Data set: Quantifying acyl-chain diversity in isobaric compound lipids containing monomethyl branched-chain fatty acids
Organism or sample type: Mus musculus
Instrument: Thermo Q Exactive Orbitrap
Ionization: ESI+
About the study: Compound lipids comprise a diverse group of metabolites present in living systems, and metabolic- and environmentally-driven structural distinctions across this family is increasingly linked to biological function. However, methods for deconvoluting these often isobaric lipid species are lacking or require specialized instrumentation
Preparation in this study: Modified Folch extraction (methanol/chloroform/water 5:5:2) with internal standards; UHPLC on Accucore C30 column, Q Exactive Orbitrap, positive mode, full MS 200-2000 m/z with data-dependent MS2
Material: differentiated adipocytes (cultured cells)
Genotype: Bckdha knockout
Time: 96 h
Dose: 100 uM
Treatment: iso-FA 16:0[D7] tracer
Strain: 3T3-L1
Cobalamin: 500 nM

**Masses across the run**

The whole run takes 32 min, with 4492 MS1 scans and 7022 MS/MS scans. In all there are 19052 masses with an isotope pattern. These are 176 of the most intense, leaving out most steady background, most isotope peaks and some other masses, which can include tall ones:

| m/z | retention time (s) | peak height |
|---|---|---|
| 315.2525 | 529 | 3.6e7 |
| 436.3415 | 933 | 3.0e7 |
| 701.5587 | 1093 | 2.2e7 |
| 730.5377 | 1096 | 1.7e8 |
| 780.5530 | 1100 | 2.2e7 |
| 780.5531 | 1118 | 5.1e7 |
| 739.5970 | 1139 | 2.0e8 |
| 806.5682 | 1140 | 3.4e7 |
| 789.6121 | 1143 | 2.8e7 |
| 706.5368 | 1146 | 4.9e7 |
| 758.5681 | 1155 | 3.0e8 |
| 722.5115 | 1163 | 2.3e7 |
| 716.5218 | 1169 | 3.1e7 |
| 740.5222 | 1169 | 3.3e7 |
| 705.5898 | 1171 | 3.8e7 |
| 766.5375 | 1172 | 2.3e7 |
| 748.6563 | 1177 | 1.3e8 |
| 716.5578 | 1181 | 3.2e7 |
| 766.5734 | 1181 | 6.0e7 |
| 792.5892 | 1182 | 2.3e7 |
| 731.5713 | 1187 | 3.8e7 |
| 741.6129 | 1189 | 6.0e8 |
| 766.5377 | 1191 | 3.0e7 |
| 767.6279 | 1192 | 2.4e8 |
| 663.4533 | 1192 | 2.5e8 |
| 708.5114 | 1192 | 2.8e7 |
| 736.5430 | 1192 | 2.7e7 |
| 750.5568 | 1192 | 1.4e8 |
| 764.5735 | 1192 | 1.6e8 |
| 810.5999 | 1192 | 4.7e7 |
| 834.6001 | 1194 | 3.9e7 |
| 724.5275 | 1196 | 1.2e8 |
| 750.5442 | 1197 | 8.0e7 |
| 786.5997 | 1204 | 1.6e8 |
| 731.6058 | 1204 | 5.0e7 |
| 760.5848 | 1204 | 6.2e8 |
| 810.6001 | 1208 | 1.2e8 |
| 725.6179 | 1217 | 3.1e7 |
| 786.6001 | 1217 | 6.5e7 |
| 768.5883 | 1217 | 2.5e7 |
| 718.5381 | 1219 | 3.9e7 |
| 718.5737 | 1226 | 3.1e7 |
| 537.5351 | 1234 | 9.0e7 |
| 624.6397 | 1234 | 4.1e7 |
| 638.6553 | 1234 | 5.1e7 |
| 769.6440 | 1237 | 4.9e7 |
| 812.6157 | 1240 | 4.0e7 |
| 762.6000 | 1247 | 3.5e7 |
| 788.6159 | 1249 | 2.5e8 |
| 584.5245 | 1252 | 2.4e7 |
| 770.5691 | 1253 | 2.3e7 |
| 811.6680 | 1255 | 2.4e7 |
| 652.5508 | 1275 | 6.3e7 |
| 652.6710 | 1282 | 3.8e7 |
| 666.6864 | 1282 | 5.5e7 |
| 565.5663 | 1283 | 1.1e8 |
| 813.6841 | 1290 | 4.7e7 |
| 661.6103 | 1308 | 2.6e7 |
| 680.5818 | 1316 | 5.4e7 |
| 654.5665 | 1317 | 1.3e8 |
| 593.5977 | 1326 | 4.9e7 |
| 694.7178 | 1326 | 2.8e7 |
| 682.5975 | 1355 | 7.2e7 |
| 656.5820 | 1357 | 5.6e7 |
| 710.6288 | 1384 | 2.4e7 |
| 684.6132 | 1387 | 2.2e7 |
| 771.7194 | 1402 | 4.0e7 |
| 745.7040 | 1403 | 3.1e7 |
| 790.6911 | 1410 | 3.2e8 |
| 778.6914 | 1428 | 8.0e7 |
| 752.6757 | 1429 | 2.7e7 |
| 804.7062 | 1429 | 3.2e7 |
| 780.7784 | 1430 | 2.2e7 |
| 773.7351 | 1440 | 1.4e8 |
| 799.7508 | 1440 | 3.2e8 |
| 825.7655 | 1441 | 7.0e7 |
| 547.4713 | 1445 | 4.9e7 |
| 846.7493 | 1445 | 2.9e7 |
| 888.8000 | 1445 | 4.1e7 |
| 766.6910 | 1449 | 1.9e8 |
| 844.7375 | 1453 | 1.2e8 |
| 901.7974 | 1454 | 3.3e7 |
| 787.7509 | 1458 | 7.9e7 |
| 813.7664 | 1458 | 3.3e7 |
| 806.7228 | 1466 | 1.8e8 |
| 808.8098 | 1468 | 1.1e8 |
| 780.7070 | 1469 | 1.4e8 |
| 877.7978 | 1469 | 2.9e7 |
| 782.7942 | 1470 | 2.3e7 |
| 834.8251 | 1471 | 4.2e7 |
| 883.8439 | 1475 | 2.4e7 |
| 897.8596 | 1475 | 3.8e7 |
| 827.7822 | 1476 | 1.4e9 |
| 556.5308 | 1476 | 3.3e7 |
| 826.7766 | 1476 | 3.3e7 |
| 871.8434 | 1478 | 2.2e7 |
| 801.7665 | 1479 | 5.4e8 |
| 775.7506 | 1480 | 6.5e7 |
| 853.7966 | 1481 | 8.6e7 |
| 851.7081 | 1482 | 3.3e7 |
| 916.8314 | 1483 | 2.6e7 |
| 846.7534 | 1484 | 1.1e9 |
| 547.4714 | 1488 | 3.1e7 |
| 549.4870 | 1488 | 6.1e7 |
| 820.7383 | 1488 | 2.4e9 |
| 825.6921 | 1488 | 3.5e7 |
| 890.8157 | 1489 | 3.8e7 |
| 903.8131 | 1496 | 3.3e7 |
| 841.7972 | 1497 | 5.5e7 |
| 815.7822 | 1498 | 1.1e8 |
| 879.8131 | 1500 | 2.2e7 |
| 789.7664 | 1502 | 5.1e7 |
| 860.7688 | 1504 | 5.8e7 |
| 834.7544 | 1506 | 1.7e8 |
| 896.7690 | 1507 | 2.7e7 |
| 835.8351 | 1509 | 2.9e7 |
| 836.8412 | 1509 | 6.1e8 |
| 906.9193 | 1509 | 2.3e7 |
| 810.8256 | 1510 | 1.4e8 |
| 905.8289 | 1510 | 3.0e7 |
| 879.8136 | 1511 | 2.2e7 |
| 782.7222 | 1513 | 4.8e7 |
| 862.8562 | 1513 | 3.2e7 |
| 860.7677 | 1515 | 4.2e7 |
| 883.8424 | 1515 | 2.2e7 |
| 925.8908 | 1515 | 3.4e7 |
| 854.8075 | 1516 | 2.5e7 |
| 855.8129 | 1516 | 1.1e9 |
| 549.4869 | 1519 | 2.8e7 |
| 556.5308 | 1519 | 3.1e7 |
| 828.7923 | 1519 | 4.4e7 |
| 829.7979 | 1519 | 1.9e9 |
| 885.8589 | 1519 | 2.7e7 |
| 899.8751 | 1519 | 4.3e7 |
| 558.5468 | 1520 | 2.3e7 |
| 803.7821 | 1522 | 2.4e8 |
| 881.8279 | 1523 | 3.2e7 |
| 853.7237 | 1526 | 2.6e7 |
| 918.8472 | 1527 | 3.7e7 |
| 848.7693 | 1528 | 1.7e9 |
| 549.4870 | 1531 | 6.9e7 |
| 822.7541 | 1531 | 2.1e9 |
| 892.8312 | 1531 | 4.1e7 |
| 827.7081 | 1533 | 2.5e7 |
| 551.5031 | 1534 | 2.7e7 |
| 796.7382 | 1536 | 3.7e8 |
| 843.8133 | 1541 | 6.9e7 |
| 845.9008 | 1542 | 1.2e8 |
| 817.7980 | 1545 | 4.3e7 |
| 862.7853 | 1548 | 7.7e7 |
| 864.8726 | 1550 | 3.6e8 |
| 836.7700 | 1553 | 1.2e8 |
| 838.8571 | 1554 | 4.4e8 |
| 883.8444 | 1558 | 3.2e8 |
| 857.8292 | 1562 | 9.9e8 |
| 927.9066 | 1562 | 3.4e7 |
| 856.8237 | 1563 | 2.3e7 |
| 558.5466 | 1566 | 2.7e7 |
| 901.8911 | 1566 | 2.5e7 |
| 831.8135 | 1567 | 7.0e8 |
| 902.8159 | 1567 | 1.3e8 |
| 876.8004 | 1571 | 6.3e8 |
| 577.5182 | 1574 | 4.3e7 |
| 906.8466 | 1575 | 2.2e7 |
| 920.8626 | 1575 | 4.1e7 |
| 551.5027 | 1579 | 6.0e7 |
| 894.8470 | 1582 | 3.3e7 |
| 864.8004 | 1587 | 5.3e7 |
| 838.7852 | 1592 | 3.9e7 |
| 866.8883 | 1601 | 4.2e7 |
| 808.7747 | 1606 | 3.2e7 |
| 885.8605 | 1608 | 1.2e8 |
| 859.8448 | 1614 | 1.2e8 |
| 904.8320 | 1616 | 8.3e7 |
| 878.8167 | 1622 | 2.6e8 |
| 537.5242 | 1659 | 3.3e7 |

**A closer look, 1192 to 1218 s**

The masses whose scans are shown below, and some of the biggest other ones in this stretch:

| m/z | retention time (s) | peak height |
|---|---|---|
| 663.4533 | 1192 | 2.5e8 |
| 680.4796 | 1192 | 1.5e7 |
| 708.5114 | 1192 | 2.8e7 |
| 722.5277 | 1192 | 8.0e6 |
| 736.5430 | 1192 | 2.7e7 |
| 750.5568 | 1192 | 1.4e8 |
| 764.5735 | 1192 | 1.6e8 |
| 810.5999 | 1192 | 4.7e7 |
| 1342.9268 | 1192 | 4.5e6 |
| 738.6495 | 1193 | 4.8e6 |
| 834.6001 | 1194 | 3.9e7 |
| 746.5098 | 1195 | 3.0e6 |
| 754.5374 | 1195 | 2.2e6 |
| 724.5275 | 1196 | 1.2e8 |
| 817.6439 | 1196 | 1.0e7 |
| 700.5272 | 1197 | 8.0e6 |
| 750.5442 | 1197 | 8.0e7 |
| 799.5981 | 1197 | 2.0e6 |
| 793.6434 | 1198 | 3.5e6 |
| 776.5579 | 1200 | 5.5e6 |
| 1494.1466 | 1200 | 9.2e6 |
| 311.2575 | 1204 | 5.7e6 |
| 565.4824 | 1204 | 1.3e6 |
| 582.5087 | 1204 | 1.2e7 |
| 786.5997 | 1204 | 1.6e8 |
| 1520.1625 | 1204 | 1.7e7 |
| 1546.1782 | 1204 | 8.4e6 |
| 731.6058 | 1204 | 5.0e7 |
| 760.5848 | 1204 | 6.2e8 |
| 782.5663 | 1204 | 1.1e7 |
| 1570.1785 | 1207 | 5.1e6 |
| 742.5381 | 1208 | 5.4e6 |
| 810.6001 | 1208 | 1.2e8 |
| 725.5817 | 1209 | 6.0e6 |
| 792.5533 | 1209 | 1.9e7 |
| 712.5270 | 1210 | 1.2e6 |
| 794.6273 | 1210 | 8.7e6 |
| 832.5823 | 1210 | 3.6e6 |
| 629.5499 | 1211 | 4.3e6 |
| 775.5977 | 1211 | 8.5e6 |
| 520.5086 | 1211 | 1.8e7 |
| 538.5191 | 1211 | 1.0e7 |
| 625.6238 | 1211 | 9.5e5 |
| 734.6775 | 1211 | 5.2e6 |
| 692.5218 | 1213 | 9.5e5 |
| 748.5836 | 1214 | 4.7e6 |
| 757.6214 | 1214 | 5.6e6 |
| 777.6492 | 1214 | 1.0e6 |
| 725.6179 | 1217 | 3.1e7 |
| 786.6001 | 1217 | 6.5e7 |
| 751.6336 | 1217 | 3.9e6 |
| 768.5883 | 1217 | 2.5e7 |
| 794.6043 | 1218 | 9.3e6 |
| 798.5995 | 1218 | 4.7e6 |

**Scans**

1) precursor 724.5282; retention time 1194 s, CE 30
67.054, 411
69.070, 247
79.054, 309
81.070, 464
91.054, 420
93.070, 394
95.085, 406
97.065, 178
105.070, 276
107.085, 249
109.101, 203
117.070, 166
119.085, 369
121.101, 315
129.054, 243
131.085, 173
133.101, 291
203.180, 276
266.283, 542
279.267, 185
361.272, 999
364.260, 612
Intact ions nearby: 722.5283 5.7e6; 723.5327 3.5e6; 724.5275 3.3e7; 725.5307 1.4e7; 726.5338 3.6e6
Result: Composition C41H75NO7P+; not identified further. Confidence 1.00. Class: Glycerophospholipids.
Annotated peaks:
- 67.054 C5H7+
- 69.070 C5H9+
- 79.054 C6H7+
- 81.070 C6H9+
- 91.054 C7H7+
- 93.070 C7H9+
- 95.085 C7H11+
- 97.065 C6H9O+
- 105.070 C8H9+
- 107.085 C8H11+
- 109.101 C8H13+
- 117.070 C9H9+
- 119.085 C9H11+
- 121.101 C9H13+
- 129.054 C6H9O3+
- 131.085 C10H11+
- 133.101 C10H13+
- 203.180 C15H23+
- 266.283 C18H36N+
- 279.267 C19H35O+
- 361.272 C23H37O3+
- 364.260 C18H39NO4P+

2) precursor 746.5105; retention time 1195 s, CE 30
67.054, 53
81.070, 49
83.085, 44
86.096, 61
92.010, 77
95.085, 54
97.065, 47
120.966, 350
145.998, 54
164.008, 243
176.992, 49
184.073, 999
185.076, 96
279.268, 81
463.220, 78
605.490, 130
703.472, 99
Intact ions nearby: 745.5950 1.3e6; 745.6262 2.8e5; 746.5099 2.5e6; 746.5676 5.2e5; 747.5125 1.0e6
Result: Best ion formula, uncertain: C41H74NNaO7P+. Confidence 0.72. Class: Glycerophospholipids.
Annotated peaks:
- 67.054 C5H7+
- 81.070 C6H9+
- 83.085 C6H11+
- 86.096 C5H12N+
- 92.010 C3H3NNaO+
- 95.085 C7H11+
- 97.065 C6H9O+
- 145.998 C2H6NNaO3P+
- 164.008 C2H8NNaO4P+
- 176.992 C3H7NaO5P+
- 279.268 C19H35O+
- 463.220 C23H37NaO6P+

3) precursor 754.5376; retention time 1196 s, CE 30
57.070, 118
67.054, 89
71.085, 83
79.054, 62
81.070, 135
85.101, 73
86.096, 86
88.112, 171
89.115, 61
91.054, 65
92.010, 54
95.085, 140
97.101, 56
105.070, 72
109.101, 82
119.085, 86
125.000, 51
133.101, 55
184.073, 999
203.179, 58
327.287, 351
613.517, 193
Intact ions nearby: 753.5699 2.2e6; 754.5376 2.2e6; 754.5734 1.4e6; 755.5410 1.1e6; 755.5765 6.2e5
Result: Composition C42H77NO8P+; not identified further. Confidence 1.00. Class: Glycerophospholipids.
Annotated peaks:
- 57.070 C4H9+
- 67.054 C5H7+
- 71.085 C5H11+
- 79.054 C6H7+
- 81.070 C6H9+
- 85.101 C6H13+
- 86.096 C5H12N+
- 88.112 C5H14N+
- 91.054 C7H7+
- 95.085 C7H11+
- 97.101 C7H13+
- 105.070 C8H9+
- 109.101 C8H13+
- 119.085 C9H11+
- 125.000 C2H6O4P+
- 133.101 C10H13+
- 184.073 C5H15NO4P+
- 203.179 C15H23+
- 613.517 C40H69O4+ loss of C2H8NO4P

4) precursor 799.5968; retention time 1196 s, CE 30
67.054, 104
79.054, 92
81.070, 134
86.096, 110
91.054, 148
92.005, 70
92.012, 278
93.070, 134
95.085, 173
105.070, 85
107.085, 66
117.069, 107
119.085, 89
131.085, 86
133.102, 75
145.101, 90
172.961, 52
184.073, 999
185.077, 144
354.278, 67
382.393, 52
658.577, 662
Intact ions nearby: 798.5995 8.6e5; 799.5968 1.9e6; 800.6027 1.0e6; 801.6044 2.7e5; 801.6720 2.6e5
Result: Mass differences fit C2H8NO4P to 658.577. By mass alone: 145.101 C11H13+, 131.085 C10H11+, 119.085 C9H11+, 117.069 C9H9+, 107.085 C8H11+, 105.070 C8H9+, 95.085 C7H11+, 93.070 C7H9+, 91.054 C7H7+, 86.096 C5H12N+, 81.070 C6H9+, 79.054 C6H7+, 67.054 C5H7+. Formula: undetermined. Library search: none.

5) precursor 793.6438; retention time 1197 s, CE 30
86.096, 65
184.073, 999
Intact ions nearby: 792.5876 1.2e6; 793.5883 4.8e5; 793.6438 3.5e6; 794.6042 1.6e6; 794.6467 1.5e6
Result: C43H90N2O8P+; most likely C43H86NO8P as [M+NH4]+. No structure assigned. Confidence 0.92. Class: Glycerophospholipids.
Annotated peaks:
- 86.096 C5H12N+
- 184.073 C5H15NO4P+

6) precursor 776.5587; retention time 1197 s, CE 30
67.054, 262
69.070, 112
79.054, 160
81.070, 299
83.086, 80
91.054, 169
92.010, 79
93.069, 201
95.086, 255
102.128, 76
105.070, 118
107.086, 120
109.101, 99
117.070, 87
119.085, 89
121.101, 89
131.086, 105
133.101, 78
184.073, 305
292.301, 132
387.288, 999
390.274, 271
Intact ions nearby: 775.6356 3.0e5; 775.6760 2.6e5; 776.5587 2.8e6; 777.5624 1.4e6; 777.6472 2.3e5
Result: Composition C45H79NO7P+; not identified further. Confidence 0.95. Class: Glycerophospholipids.
Annotated peaks:
- 67.054 C5H7+
- 69.070 C5H9+
- 79.054 C6H7+
- 81.070 C6H9+
- 83.086 C6H11+
- 91.054 C7H7+
- 93.069 C7H9+
- 95.086 C7H11+
- 102.128 C6H16N+
- 105.070 C8H9+
- 107.086 C8H11+
- 109.101 C8H13+
- 117.070 C9H9+
- 119.085 C9H11+
- 121.101 C9H13+
- 131.086 C10H11+
- 133.101 C10H13+
- 184.073 C5H15NO4P+
- 387.288 C25H39O3+
- 390.274 C20H41NO4P+

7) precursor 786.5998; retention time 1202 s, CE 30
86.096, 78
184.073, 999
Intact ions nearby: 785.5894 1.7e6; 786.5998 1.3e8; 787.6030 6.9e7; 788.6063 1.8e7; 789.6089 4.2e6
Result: Composition C44H85NO8P+; not identified further. Confidence 1.00. Class: Glycerophospholipids.
Annotated peaks:
- 86.096 C5H12N+
- 184.073 C5H15NO4P+

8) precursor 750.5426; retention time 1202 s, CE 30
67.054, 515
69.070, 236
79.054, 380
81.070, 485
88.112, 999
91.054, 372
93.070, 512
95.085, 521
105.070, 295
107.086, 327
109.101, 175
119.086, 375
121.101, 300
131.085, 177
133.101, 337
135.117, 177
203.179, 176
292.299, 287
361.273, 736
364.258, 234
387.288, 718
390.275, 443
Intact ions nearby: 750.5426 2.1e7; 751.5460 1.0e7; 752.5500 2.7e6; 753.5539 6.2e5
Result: Composition C43H77NO7P+; not identified further. Confidence 0.91. Class: Glycerophospholipids.
Annotated peaks:
- 67.054 C5H7+
- 69.070 C5H9+
- 79.054 C6H7+
- 81.070 C6H9+
- 88.112 C5H14N+
- 91.054 C7H7+
- 93.070 C7H9+
- 95.085 C7H11+
- 105.070 C8H9+
- 107.086 C8H11+
- 109.101 C8H13+
- 119.086 C9H11+
- 121.101 C9H13+
- 131.085 C10H11+
- 133.101 C10H13+
- 135.117 C10H15+
- 203.179 C15H23+
- 292.299 C20H38N+
- 361.273 C23H37O3+
- 387.288 C25H39O3+
- 390.275 C20H41NO4P+

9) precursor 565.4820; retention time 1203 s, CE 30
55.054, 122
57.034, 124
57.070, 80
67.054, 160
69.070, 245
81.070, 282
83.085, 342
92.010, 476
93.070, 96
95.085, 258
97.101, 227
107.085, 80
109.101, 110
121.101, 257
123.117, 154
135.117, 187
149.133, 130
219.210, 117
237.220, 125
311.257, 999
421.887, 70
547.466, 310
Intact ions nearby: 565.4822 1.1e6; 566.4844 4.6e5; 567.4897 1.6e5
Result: Composition C35H65O5+; not identified further. Confidence 0.97. Class: Glycerolipids.
Annotated peaks:
- 55.054 C4H7+
- 57.034 C3H5O+
- 57.070 C4H9+
- 67.054 C5H7+
- 69.070 C5H9+
- 81.070 C6H9+
- 83.085 C6H11+
- 93.070 C7H9+
- 95.085 C7H11+
- 97.101 C7H13+
- 107.085 C8H11+
- 109.101 C8H13+
- 121.101 C9H13+
- 123.117 C9H15+
- 135.117 C10H15+
- 149.133 C11H17+
- 219.210 C16H27+
- 237.220 C16H29O+
- 311.257 C19H35O3+

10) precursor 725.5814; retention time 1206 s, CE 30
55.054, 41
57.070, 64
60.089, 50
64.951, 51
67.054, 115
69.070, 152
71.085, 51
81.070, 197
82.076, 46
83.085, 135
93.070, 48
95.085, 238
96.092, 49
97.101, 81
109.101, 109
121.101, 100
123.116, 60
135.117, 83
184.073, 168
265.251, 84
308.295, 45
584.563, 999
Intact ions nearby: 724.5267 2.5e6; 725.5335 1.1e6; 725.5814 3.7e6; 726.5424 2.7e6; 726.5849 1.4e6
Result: Mass differences fit C2H8NO4P to 584.563. By mass alone: 135.117 C10H15+, 123.116 C9H15+, 121.101 C9H13+, 109.101 C8H13+, 97.101 C7H13+, 95.085 C7H11+, 83.085 C6H11+, 81.070 C6H9+, 71.085 C5H11+, 69.070 C5H9+, 67.054 C5H7+, 57.070 C4H9+. Candidate ion formulas, none certain: C43H82O6P+, score 0.21; C45H77N2O5+, score 0.18. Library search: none.

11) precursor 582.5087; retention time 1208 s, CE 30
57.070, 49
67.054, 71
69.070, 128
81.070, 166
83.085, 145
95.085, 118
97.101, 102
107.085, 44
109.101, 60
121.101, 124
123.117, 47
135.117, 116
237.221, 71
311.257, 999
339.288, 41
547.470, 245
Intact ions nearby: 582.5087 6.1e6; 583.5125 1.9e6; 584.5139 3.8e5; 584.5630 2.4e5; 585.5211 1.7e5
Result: Level 3: DG 16:1_16:1 | C35H64O5 | [M+NH4]+.
Annotated peaks:
- 57.070 C4H9+
- 67.054 C5H7+
- 69.070 C5H9+
- 81.070 C6H9+
- 83.085 C6H11+
- 95.085 C7H11+
- 97.101 C7H13+
- 107.085 C8H11+
- 109.101 C8H13+
- 121.101 C9H13+
- 123.117 C9H15+
- 135.117 C10H15+
- 237.221 C16H29O+
- 311.257 C19H35O3+
- 339.288 C21H39O3+
- 547.470 C35H63O4+ loss of H2O + NH3

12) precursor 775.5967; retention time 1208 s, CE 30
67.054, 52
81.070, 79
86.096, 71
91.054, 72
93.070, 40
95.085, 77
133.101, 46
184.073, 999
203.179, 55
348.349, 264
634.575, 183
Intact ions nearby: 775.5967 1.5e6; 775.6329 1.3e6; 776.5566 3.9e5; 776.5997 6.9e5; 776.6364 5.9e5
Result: Mass differences fit C2H8NO4P to 634.575. By mass alone: 95.085 C7H11+, 91.054 C7H7+, 86.096 C5H12N+, 81.070 C6H9+, 67.054 C5H7+. Formula: undetermined. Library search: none.

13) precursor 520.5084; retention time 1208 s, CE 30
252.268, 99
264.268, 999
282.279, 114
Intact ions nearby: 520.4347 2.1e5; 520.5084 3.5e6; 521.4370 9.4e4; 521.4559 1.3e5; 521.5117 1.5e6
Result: ceramide; Cer 18:1;O2/16:0; C34H67NO3; [M+H-H2O]+.
Annotated peaks:
- 252.268 C17H34N+
- 264.268 C18H34N+
- 282.279 C18H36NO+

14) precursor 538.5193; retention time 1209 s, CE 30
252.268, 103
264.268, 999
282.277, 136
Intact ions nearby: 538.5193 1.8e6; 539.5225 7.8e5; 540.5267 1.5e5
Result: The fragments point to ceramide: Cer 18:1;O2/16:0, C34H67NO3, [M+H]+. Double-bond positions are not determined.
Annotated peaks:
- 252.268 C17H34N+
- 264.268 C18H34N+
- 282.277 C18H36NO+

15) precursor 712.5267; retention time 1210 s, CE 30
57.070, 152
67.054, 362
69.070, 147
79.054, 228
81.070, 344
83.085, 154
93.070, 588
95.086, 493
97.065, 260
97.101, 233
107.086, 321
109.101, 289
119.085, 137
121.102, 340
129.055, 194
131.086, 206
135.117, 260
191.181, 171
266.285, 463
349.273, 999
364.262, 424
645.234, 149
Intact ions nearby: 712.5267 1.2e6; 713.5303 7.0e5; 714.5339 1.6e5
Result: Composition C40H75NO7P+; not identified further. Confidence 0.95. Class: Glycerophospholipids.
Annotated peaks:
- 57.070 C4H9+
- 67.054 C5H7+
- 69.070 C5H9+
- 79.054 C6H7+
- 81.070 C6H9+
- 83.085 C6H11+
- 93.070 C7H9+
- 95.086 C7H11+
- 97.065 C6H9O+
- 97.101 C7H13+
- 107.086 C8H11+
- 109.101 C8H13+
- 119.085 C9H11+
- 121.102 C9H13+
- 129.055 C6H9O3+
- 131.086 C10H11+
- 135.117 C10H15+
- 349.273 C22H37O3+
- 364.262 C25H34NO+

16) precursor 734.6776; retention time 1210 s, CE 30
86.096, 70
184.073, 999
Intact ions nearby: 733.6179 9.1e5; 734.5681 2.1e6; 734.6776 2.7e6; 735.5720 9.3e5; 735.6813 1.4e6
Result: By mass alone: 86.096 C5H12N+. Candidate ion formulas, none certain: C43H93NO5P+, score 0.42. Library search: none.

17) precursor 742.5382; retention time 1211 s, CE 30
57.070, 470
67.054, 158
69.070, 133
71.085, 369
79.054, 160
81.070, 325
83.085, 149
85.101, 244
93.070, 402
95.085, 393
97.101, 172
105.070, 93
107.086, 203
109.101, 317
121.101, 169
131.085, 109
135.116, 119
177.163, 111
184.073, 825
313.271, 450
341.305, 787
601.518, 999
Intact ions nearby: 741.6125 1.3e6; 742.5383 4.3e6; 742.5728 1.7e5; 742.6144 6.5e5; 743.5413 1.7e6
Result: Composition C41H77NO8P+; not identified further. Confidence 1.00. Class: Glycerophospholipids.
Annotated peaks:
- 57.070 C4H9+
- 67.054 C5H7+
- 69.070 C5H9+
- 71.085 C5H11+
- 79.054 C6H7+
- 81.070 C6H9+
- 83.085 C6H11+
- 85.101 C6H13+
- 93.070 C7H9+
- 95.085 C7H11+
- 97.101 C7H13+
- 105.070 C8H9+
- 107.086 C8H11+
- 109.101 C8H13+
- 121.101 C9H13+
- 131.085 C10H11+
- 135.116 C10H15+
- 177.163 C13H21+
- 184.073 C5H15NO4P+
- 341.305 C21H41O3+
- 601.518 C39H69O4+ loss of C2H8NO4P

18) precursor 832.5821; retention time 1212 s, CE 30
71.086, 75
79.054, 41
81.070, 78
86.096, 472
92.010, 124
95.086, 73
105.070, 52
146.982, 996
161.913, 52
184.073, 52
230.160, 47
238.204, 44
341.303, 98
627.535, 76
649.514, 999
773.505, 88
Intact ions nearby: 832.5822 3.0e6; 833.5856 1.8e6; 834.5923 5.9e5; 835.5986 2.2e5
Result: C46H84NNaO8P+; most likely C46H84NO8P as [M+Na]+. No structure assigned. Confidence 0.94. Class: Glycerophospholipids.
Annotated peaks:
- 71.086 C5H11+
- 79.054 C6H7+
- 81.070 C6H9+
- 86.096 C5H12N+
- 92.010 C3H3NNaO+
- 95.086 C7H11+
- 105.070 C8H9+
- 146.982 C2H5NaO4P+
- 341.303 C21H41O3+
- 773.505 C43H75NaO8P+ loss of C3H9N

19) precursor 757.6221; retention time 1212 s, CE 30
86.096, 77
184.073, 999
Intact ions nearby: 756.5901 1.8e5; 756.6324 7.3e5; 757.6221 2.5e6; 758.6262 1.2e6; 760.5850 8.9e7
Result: Level 3: SM 38:2;O2 | C43H85N2O6P | [M+H]+. Sum composition; the individual chains are not resolved.
Annotated peaks:
- 86.096 C5H12N+
- 184.073 C5H15NO4P+

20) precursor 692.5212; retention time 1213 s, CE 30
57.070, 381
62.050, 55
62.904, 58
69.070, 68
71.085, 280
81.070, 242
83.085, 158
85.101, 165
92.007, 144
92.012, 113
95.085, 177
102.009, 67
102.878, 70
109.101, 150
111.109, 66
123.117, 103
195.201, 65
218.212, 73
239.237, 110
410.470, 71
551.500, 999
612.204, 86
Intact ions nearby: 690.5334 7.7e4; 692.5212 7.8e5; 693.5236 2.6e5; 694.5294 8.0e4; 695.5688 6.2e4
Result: [M+H]+ of PE 32:0, C37H74NO8P (rule-based lipid annotation). Sum composition; the individual chains are not resolved.
Annotated peaks:
- 57.070 C4H9+
- 69.070 C5H9+
- 71.085 C5H11+
- 81.070 C6H9+
- 83.085 C6H11+
- 85.101 C6H13+
- 95.085 C7H11+
- 109.101 C8H13+
- 123.117 C9H15+
- 218.212 C12H28NO2+
- 239.237 C16H31O+
- 410.470 C28H60N+

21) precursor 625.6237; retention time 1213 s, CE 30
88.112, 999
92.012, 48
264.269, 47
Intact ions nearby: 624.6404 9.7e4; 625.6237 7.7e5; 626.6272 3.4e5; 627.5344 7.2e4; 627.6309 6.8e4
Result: By mass alone: 88.112 C5H14N+. Candidate ion formulas, none certain: C39H81N2O3+, score 0.49. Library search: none.

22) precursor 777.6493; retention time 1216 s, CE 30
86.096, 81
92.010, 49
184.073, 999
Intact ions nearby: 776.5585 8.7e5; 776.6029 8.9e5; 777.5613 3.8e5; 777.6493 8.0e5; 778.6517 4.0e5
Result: A weak lead: PC O-35:1, C43H86NO7P, [M+NH4]+. Confidence 0.70.
Annotated peaks:
- 86.096 C5H12N+
- 184.073 C5H15NO4P+

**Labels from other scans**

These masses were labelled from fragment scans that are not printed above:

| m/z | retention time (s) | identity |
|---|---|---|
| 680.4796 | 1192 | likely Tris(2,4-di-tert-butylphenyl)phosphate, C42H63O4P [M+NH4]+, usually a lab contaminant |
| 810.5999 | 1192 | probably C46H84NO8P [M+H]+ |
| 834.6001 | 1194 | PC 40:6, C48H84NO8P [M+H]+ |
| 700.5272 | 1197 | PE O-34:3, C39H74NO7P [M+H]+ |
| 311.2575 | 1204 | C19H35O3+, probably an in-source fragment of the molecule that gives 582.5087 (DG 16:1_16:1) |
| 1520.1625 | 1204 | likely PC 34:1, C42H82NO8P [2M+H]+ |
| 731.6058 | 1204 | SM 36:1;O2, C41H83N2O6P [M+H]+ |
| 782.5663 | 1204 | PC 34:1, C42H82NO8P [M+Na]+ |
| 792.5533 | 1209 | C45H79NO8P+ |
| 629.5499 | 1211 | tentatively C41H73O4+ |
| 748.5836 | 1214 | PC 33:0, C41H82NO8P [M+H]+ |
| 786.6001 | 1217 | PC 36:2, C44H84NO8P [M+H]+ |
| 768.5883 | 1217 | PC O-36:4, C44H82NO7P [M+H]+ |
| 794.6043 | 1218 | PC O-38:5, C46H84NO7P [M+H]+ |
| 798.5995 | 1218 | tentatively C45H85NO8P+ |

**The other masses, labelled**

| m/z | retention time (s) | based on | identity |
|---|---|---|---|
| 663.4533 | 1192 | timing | probably [M+H]+ of the molecule that gives 680.4796 (likely Tris(2,4-di-tert-butylphenyl)phosphate), usually a lab contaminant |
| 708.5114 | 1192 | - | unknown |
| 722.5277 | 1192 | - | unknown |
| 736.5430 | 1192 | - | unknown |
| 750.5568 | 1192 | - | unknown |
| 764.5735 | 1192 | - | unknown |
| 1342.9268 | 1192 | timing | probably [2M+NH4]+ of the molecule that gives 680.4796 (likely Tris(2,4-di-tert-butylphenyl)phosphate), usually a lab contaminant |
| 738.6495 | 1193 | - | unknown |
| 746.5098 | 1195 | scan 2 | tentatively C41H74NNaO7P+ |
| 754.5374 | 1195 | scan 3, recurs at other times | C42H77NO8P+ (perhaps background, or a peak's tail) |
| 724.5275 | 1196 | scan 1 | C41H75NO7P+ |
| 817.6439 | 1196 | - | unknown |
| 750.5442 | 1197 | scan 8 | C43H77NO7P+ |
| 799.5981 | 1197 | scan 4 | unknown |
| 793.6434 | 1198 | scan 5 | probably C43H86NO8P [M+NH4]+ |
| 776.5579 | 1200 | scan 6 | C45H79NO7P+ |
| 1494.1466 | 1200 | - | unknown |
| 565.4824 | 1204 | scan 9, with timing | probably [M+H]+ of the molecule that gives 582.5087 (DG 16:1_16:1) |
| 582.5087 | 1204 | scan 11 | DG 16:1_16:1, C35H64O5 [M+NH4]+ |
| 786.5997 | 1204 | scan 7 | C44H85NO8P+ |
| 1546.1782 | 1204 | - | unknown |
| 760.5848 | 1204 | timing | probably [M+H]+ of the molecule that gives 782.5663 (PC 34:1) |
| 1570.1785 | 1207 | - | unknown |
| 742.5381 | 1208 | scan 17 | C41H77NO8P+ |
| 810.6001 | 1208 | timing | probably [M+H]+ of the molecule that gives 832.5823 (C46H84NO8P) |
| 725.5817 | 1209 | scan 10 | unknown |
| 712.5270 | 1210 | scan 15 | C40H75NO7P+ |
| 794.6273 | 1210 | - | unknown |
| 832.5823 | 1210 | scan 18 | probably C46H84NO8P [M+Na]+ |
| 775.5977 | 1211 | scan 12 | unknown |
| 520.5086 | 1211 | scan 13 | Cer 18:1;O2/16:0, C34H67NO3 [M+H-H2O]+ |
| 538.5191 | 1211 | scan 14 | Cer 18:1;O2/16:0, C34H67NO3 [M+H]+ |
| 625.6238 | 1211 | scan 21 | unknown |
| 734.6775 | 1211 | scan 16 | unknown |
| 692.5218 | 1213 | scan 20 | PE 32:0, C37H74NO8P [M+H]+ |
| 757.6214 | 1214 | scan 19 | SM 38:2;O2, C43H85N2O6P [M+H]+ |
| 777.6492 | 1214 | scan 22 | tentatively PC O-35:1, C43H86NO7P [M+NH4]+ |
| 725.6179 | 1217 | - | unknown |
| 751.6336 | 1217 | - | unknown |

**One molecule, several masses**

- At 1192 s, 3 masses probably come from one molecule, likely Tris(2,4-di-tert-butylphenyl)phosphate (C42H63O4P), usually a lab contaminant: 680.4796 [M+NH4]+, 663.4533 [M+H]+ and 1342.9268 [2M+NH4]+.
- At 1204 s, 3 masses probably come from one molecule, DG 16:1_16:1 (C35H64O5): 582.5087 [M+NH4]+, 565.4824 [M+H]+ and 311.2575 fragment.
- At 1204 s, 2 masses probably come from one molecule, PC 34:1 (C42H82NO8P): 782.5663 [M+Na]+ and 760.5848 [M+H]+.
- At 1210 s, 2 masses probably come from one molecule, C46H84NO8P: 832.5823 [M+Na]+ and 810.6001 [M+H]+.